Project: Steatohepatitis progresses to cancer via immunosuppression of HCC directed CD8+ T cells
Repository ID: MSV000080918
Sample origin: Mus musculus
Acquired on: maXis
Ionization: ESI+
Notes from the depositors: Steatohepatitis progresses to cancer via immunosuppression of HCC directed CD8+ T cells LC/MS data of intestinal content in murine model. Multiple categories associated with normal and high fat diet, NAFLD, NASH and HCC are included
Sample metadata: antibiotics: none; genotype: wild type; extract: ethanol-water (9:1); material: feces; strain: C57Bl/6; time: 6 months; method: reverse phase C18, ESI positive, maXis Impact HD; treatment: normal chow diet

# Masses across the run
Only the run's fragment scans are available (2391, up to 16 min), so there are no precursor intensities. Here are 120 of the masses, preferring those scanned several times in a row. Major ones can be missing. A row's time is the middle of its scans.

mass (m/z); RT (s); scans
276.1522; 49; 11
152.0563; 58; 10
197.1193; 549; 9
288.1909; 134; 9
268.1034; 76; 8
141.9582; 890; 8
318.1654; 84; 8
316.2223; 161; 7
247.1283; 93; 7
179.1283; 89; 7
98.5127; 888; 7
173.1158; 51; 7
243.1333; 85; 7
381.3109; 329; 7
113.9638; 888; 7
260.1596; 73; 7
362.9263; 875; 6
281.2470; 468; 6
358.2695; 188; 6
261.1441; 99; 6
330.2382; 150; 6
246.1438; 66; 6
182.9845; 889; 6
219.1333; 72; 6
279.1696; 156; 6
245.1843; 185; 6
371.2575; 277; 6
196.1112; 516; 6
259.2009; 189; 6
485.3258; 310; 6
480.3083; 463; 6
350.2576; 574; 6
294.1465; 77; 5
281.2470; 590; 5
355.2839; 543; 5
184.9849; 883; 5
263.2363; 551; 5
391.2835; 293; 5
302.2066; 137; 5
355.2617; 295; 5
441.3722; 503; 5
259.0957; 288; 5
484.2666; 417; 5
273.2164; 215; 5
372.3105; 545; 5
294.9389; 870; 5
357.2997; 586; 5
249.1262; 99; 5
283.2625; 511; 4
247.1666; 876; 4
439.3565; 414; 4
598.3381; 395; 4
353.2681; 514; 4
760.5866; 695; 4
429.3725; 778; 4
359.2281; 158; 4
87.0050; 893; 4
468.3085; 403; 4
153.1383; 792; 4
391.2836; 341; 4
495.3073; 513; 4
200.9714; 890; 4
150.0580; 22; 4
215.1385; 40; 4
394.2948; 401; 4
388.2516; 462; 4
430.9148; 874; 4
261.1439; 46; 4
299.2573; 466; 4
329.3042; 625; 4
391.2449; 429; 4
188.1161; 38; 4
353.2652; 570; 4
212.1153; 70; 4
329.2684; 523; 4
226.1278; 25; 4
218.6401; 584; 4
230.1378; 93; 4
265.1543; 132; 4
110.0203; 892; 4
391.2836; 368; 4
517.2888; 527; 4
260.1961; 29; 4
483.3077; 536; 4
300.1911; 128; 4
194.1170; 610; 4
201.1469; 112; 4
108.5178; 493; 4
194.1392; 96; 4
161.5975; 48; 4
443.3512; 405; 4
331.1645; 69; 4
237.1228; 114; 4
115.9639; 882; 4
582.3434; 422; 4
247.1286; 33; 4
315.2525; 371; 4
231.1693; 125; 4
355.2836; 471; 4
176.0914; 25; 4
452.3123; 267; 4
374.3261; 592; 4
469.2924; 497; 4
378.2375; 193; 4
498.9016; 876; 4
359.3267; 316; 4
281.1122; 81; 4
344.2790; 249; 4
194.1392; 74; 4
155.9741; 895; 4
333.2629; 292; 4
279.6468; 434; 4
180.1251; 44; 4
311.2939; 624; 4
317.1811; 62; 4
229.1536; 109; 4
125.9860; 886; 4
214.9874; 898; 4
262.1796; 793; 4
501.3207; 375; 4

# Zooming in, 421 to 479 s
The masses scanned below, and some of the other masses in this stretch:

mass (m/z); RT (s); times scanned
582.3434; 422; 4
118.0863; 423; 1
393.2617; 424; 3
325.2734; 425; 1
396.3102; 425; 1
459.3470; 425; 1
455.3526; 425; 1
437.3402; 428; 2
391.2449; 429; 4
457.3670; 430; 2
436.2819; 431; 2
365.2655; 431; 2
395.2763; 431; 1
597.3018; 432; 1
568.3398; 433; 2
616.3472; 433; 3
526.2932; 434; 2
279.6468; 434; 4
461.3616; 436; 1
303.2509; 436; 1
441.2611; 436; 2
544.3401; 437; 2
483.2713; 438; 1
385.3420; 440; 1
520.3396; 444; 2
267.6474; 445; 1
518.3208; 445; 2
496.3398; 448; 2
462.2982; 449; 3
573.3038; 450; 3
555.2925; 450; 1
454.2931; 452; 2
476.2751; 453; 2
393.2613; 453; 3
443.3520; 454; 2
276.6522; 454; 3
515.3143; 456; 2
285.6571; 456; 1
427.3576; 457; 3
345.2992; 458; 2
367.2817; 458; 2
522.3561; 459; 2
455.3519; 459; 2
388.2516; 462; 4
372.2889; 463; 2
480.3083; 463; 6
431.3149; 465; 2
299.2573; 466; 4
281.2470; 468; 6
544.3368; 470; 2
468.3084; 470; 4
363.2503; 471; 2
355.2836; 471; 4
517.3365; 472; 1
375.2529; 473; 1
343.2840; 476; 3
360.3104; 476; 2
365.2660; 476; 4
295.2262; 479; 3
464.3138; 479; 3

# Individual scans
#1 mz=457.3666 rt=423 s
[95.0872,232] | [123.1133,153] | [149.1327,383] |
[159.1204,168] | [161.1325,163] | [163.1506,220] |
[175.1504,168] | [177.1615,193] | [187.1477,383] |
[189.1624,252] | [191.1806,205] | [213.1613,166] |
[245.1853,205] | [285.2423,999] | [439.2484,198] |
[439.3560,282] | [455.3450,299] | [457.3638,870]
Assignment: Ion formula C30H49O3+; adduct and structure open.

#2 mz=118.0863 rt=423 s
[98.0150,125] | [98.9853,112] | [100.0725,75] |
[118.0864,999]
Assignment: Tentative composition C5H12NO2+.

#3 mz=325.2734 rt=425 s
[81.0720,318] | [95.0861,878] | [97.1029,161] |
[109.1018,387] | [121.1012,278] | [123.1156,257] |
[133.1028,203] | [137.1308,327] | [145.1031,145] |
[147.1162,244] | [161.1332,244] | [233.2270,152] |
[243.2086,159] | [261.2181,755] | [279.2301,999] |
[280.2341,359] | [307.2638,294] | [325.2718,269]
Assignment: Ion formula C20H37O3+; adduct and structure open. This scan alone may not settle the call.
Peaks:
  325.2718: precursor
  307.2638: C20H35O2+
  279.2301: C18H31O2+
  233.2270: C17H29+
  161.1332: C12H17+
  147.1162: C11H15+
  121.1012: C9H13+
  109.1018: C8H13+
  95.0861: C7H11+

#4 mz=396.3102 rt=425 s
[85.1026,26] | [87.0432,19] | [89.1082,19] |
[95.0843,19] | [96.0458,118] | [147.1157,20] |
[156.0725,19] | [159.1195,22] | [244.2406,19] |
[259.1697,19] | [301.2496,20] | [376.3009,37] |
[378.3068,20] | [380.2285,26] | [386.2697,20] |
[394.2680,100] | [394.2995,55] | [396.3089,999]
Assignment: Tentative composition C23H42NO4+. This scan alone may not settle the call.

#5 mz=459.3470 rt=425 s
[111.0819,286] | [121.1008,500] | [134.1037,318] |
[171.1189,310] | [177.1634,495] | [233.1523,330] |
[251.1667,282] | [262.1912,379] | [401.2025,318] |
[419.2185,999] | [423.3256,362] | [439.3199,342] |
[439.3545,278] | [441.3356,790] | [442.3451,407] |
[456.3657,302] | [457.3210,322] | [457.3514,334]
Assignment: Tentative composition C29H47O4+.

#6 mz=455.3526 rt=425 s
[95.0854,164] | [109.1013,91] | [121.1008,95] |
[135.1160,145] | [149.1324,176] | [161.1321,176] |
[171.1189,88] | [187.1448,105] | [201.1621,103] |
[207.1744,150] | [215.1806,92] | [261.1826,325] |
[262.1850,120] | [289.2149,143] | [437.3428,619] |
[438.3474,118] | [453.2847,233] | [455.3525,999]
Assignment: Likely formula C30H46O3 ([M+H]+, ion C30H47O3+).
Peaks:
  455.3525: precursor
  437.3428: C30H45O2+
  289.2149: C19H29O2+
  207.1744: C14H23O+
  161.1321: C12H17+
  149.1324: C11H17+
  135.1160: C10H15+
  121.1008: C9H13+
  109.1013: C8H13+
  95.0854: C7H11+

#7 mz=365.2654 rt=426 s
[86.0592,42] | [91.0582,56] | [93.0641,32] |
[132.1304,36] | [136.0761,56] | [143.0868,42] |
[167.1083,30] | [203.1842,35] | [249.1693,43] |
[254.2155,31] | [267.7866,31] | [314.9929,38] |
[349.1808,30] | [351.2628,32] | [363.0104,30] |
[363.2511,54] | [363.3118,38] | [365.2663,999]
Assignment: Tentative composition C20H38NaO4+. This ion alone may not settle the call.

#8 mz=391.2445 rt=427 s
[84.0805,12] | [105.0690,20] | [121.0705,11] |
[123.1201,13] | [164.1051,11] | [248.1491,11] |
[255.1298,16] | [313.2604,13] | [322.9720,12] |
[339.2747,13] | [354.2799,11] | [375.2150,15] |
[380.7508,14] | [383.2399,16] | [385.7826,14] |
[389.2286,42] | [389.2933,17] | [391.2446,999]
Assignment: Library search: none. No confident formula. Small ions: 105.0690 C8H9+, 84.0805 C5H10N+.

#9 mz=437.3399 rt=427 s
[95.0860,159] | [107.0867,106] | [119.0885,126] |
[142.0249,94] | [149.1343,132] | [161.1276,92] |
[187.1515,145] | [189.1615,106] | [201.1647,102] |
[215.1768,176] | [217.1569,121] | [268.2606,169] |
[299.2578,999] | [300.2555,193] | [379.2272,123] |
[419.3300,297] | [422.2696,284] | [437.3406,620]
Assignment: Tentative composition C30H45O2+. Some main peaks are unassigned, so the spectrum may be mixed.

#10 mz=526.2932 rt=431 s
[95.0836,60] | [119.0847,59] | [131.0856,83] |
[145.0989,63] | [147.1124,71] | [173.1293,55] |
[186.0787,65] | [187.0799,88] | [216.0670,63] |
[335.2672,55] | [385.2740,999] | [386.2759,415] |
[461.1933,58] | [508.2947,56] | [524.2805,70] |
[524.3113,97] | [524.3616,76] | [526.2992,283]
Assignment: Ion formula C27H45NO7P+; adduct and structure open. Likely class: Glycerophospholipids.
Peaks:
  385.2740: C25H37O3+
  131.0856: C10H11+
  119.0847: C9H11+

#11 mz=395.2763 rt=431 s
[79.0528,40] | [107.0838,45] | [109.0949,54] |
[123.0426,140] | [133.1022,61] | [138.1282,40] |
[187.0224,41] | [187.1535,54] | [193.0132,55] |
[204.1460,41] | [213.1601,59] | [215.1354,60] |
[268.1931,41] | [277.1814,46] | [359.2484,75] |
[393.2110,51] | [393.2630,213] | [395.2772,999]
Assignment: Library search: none. No confident formula. Small ions: 138.1282 C9H16N+.

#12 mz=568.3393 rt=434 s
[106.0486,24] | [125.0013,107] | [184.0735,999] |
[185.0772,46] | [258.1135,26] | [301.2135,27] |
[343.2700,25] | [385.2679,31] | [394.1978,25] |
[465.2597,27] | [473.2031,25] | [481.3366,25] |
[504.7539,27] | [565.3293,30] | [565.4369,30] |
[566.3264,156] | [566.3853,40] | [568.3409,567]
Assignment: Ion formula C30H51NO7P+; adduct and structure open. Likely class: Glycerophospholipids.
Peaks:
  568.3409: precursor
  184.0735: C5H15NO4P+

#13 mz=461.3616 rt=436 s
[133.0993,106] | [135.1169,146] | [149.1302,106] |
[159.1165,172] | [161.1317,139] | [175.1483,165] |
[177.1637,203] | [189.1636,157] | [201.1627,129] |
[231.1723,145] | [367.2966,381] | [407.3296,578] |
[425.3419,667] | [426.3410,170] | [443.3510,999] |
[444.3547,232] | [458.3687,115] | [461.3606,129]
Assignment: Ion formula C29H49O4+; adduct and structure open.
Peaks:
  461.3606: precursor
  443.3510: C29H47O3+
  425.3419: C29H45O2+
  407.3296: C29H43O+
  367.2966: C26H39O+
  201.1627: C15H21+
  189.1636: C14H21+
  177.1637: C13H21+
  175.1483: C13H19+
  161.1317: C12H17+
  159.1165: C12H15+
  135.1169: C10H15+

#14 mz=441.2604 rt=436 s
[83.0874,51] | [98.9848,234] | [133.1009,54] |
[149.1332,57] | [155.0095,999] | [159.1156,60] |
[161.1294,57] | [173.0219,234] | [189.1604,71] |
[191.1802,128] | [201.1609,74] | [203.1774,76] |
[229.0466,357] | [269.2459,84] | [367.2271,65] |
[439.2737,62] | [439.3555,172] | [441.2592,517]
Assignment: Tentatively the lipid LPG O-14:1 (C20H41O8P, [M+H]+).
Peaks:
  441.2592: precursor
  269.2459: C17H33O2+
  229.0466: C6H14O7P+
  191.1802: C14H23+
  159.1156: C12H15+
  155.0095: C3H8O5P+
  149.1332: C11H17+
  133.1009: C10H13+
  98.9848: H4O4P+

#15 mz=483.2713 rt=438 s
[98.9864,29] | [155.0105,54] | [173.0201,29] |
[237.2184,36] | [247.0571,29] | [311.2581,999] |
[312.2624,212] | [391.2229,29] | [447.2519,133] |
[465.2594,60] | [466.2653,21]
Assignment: Ion formula C22H44O9P+; adduct and structure open. Likely class: Glycerophospholipids.
Peaks:
  465.2594: C22H42O8P+
  447.2519: C22H40O7P+
  311.2581: C19H35O3+
  155.0105: C3H8O5P+

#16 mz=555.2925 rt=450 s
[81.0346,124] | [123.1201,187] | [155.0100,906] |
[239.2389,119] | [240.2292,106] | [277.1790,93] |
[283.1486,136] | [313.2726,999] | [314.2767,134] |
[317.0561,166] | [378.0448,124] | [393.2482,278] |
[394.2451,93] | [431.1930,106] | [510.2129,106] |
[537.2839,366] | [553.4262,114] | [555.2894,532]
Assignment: Tentatively the lipid LPI 16:0 (C25H49O12P, [M+H-H2O]+).
Peaks:
  555.2894: precursor
  537.2839: C25H46O10P+
  393.2482: C19H37O8+
  313.2726: C19H37O3+
  283.1486: C22H19+
  277.1790: C17H25O3+
  155.0100: C3H8O5P+

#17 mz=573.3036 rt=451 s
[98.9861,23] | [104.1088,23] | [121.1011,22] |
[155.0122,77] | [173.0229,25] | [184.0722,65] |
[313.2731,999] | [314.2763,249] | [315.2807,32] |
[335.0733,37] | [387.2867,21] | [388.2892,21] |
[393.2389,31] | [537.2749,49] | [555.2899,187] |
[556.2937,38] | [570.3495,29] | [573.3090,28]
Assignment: Elutes with scan 16, and together they fit one molecule, C25H49O12P, as [M+H-H2O]+ there and [M+H]+ here. Probably LPI 16:0, C25H49O12P, as [M+H]+.
Peaks:
  573.3090: precursor
  555.2899: C25H48O11P+
  313.2731: C19H37O3+

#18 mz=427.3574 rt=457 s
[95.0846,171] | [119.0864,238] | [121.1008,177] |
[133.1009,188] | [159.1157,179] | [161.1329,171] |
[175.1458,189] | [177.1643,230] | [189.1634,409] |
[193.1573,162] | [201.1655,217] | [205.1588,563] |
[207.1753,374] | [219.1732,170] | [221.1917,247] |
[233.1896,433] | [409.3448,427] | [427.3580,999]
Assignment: Ion formula C29H47O2+; adduct and structure open. Likely class: Prenol lipids.
Peaks:
  409.3448: C29H45O+
  233.1896: C16H25O+
  219.1732: C15H23O+
  207.1753: C14H23O+
  205.1588: C14H21O+
  193.1573: C13H21O+
  189.1634: C14H21+
  177.1643: C13H21+
  161.1329: C12H17+
  159.1157: C12H15+
  133.1009: C10H13+
  121.1008: C9H13+
  95.0846: C7H11+

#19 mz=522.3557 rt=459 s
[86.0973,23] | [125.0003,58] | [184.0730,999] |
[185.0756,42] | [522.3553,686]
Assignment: Ion formula C26H53NO7P+; adduct and structure open. Likely class: Glycerophospholipids.
Peaks:
  522.3553: precursor
  184.0730: C5H15NO4P+
  125.0003: C2H6O4P+

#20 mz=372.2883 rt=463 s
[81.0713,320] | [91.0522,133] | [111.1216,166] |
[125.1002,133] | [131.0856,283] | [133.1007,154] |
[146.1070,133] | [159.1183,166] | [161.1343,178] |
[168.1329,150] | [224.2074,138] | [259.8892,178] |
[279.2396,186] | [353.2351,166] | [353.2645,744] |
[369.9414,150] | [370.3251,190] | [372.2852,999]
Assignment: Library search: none. No confident formula. Small ions: 133.1007 C10H13+, 131.0856 C10H11+.

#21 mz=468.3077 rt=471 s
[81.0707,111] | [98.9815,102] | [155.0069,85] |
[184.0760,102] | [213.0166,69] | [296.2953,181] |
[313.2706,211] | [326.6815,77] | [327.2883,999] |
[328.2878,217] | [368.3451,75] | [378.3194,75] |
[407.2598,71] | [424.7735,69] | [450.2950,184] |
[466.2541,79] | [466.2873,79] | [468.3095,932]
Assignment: Ion formula C22H47NO7P+; adduct and structure open. Likely class: Glycerophospholipids.
Peaks:
  468.3095: precursor
  450.2950: C22H45NO6P+
  327.2883: C20H39O3+
  296.2953: C19H38NO+
  184.0760: C12H10NO+
  81.0707: C6H9+

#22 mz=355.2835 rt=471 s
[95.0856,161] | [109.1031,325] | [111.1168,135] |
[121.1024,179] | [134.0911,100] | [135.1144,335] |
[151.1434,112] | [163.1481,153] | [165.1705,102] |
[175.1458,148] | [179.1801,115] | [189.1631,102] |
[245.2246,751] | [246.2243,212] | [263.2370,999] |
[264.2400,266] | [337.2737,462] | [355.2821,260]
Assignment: Probably MG 18:2, C21H38O4, as [M+H]+.
Peaks:
  355.2821: precursor
  337.2737: C21H37O3+
  263.2370: C18H31O+
  245.2246: C18H29+
  189.1631: C14H21+
  179.1801: C13H23+
  163.1481: C12H19+
  111.1168: C8H15+
  95.0856: C7H11+

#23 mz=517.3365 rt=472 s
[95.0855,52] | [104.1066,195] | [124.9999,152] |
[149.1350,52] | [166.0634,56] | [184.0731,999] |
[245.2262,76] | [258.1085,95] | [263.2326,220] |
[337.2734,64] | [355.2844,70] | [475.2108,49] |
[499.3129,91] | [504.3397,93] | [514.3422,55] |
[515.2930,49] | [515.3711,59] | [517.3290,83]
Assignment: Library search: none. No confident formula. Small ions: 104.1066 C5H14NO+, 95.0855 C7H11+.

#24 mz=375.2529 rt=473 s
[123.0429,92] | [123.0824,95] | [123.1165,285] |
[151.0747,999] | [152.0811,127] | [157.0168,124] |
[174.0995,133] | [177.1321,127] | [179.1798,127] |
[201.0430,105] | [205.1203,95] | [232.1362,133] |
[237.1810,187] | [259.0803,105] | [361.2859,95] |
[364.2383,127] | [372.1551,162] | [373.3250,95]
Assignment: Ion formula C23H35O4+; adduct and structure open.
Peaks:
  179.1798: C13H23+
  151.0747: C9H11O2+
  123.1165: C9H15+
  123.0429: C7H7O2+

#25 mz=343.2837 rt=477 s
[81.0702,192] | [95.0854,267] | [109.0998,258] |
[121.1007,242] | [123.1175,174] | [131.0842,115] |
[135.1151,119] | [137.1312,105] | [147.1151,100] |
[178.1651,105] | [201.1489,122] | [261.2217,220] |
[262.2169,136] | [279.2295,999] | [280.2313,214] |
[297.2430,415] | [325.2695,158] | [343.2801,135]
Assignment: Tentative composition C20H39O4+. This scan alone may not settle the call.

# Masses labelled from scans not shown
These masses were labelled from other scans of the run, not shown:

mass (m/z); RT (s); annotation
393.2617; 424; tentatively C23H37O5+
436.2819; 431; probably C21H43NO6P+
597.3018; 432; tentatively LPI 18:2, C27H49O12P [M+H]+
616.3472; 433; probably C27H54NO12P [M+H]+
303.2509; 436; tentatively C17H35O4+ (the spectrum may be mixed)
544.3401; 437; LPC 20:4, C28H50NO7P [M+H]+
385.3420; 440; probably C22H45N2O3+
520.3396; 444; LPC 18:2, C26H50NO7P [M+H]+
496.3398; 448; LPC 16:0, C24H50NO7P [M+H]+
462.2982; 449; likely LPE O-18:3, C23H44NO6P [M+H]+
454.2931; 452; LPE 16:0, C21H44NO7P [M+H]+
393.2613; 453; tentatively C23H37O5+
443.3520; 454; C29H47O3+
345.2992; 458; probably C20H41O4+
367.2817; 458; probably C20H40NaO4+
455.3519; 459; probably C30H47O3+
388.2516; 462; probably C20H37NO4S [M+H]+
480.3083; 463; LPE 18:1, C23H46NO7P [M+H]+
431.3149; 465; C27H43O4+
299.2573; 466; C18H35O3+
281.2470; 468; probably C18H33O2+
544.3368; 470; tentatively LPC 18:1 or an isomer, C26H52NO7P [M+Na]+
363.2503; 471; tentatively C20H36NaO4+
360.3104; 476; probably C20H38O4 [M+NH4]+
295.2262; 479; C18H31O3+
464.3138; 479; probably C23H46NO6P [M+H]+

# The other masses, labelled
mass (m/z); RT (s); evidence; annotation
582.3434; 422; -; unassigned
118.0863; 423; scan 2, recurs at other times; tentatively C5H12NO2+ (perhaps background, or a peak's tail)
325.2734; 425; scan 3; probably C20H37O3+
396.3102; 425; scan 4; tentatively C23H42NO4+
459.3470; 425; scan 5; tentatively C29H47O4+
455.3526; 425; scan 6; probably C30H46O3 [M+H]+
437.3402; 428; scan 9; tentatively C30H45O2+ (the spectrum may be mixed)
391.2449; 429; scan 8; unassigned
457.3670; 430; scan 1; probably C30H49O3+
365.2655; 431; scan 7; tentatively C20H38NaO4+
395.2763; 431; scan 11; unassigned
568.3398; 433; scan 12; C30H51NO7P+
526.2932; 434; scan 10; C27H45NO7P+
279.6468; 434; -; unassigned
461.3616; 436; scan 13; C29H49O4+
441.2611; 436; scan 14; tentatively LPG O-14:1, C20H41O8P [M+H]+
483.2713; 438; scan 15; C22H44O9P+
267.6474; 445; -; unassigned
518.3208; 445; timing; probably [M+Na]+ of the molecule that gives 496.3398 (LPC 16:0)
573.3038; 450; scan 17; likely LPI 16:0, C25H49O12P [M+H]+
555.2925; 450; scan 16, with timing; probably [M+H-H2O]+ of the molecule that gives 573.3038 (likely LPI 16:0)
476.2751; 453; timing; probably [M+Na]+ of the molecule that gives 454.2931 (LPE 16:0)
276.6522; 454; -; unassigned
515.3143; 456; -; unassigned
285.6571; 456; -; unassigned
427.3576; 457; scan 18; C29H47O2+
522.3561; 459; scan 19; C26H53NO7P+
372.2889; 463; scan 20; unassigned
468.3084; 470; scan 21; C22H47NO7P+
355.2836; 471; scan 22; likely MG 18:2, C21H38O4 [M+H]+
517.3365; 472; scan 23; unassigned
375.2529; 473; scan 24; C23H35O4+
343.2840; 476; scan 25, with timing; probably [M+H]+ of the molecule that gives 360.3104 (C20H38O4)
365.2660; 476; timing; probably [M+Na]+ of the molecule that gives 360.3104 (C20H38O4)

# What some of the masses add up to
- At 448 s, 2 masses probably come from one molecule, LPC 16:0 (C24H50NO7P): 496.3398 [M+H]+ and 518.3208 [M+Na]+.
- At 450 s, 2 masses probably come from one molecule, likely LPI 16:0 (C25H49O12P): 573.3038 [M+H]+ and 555.2925 [M+H-H2O]+.
- At 452 s, 2 masses probably come from one molecule, LPE 16:0 (C21H44NO7P): 454.2931 [M+H]+ and 476.2751 [M+Na]+.
- At 476 s, 3 masses probably come from one molecule, C20H38O4: 360.3104 [M+NH4]+, 343.2840 [M+H]+ and 365.2660 [M+Na]+.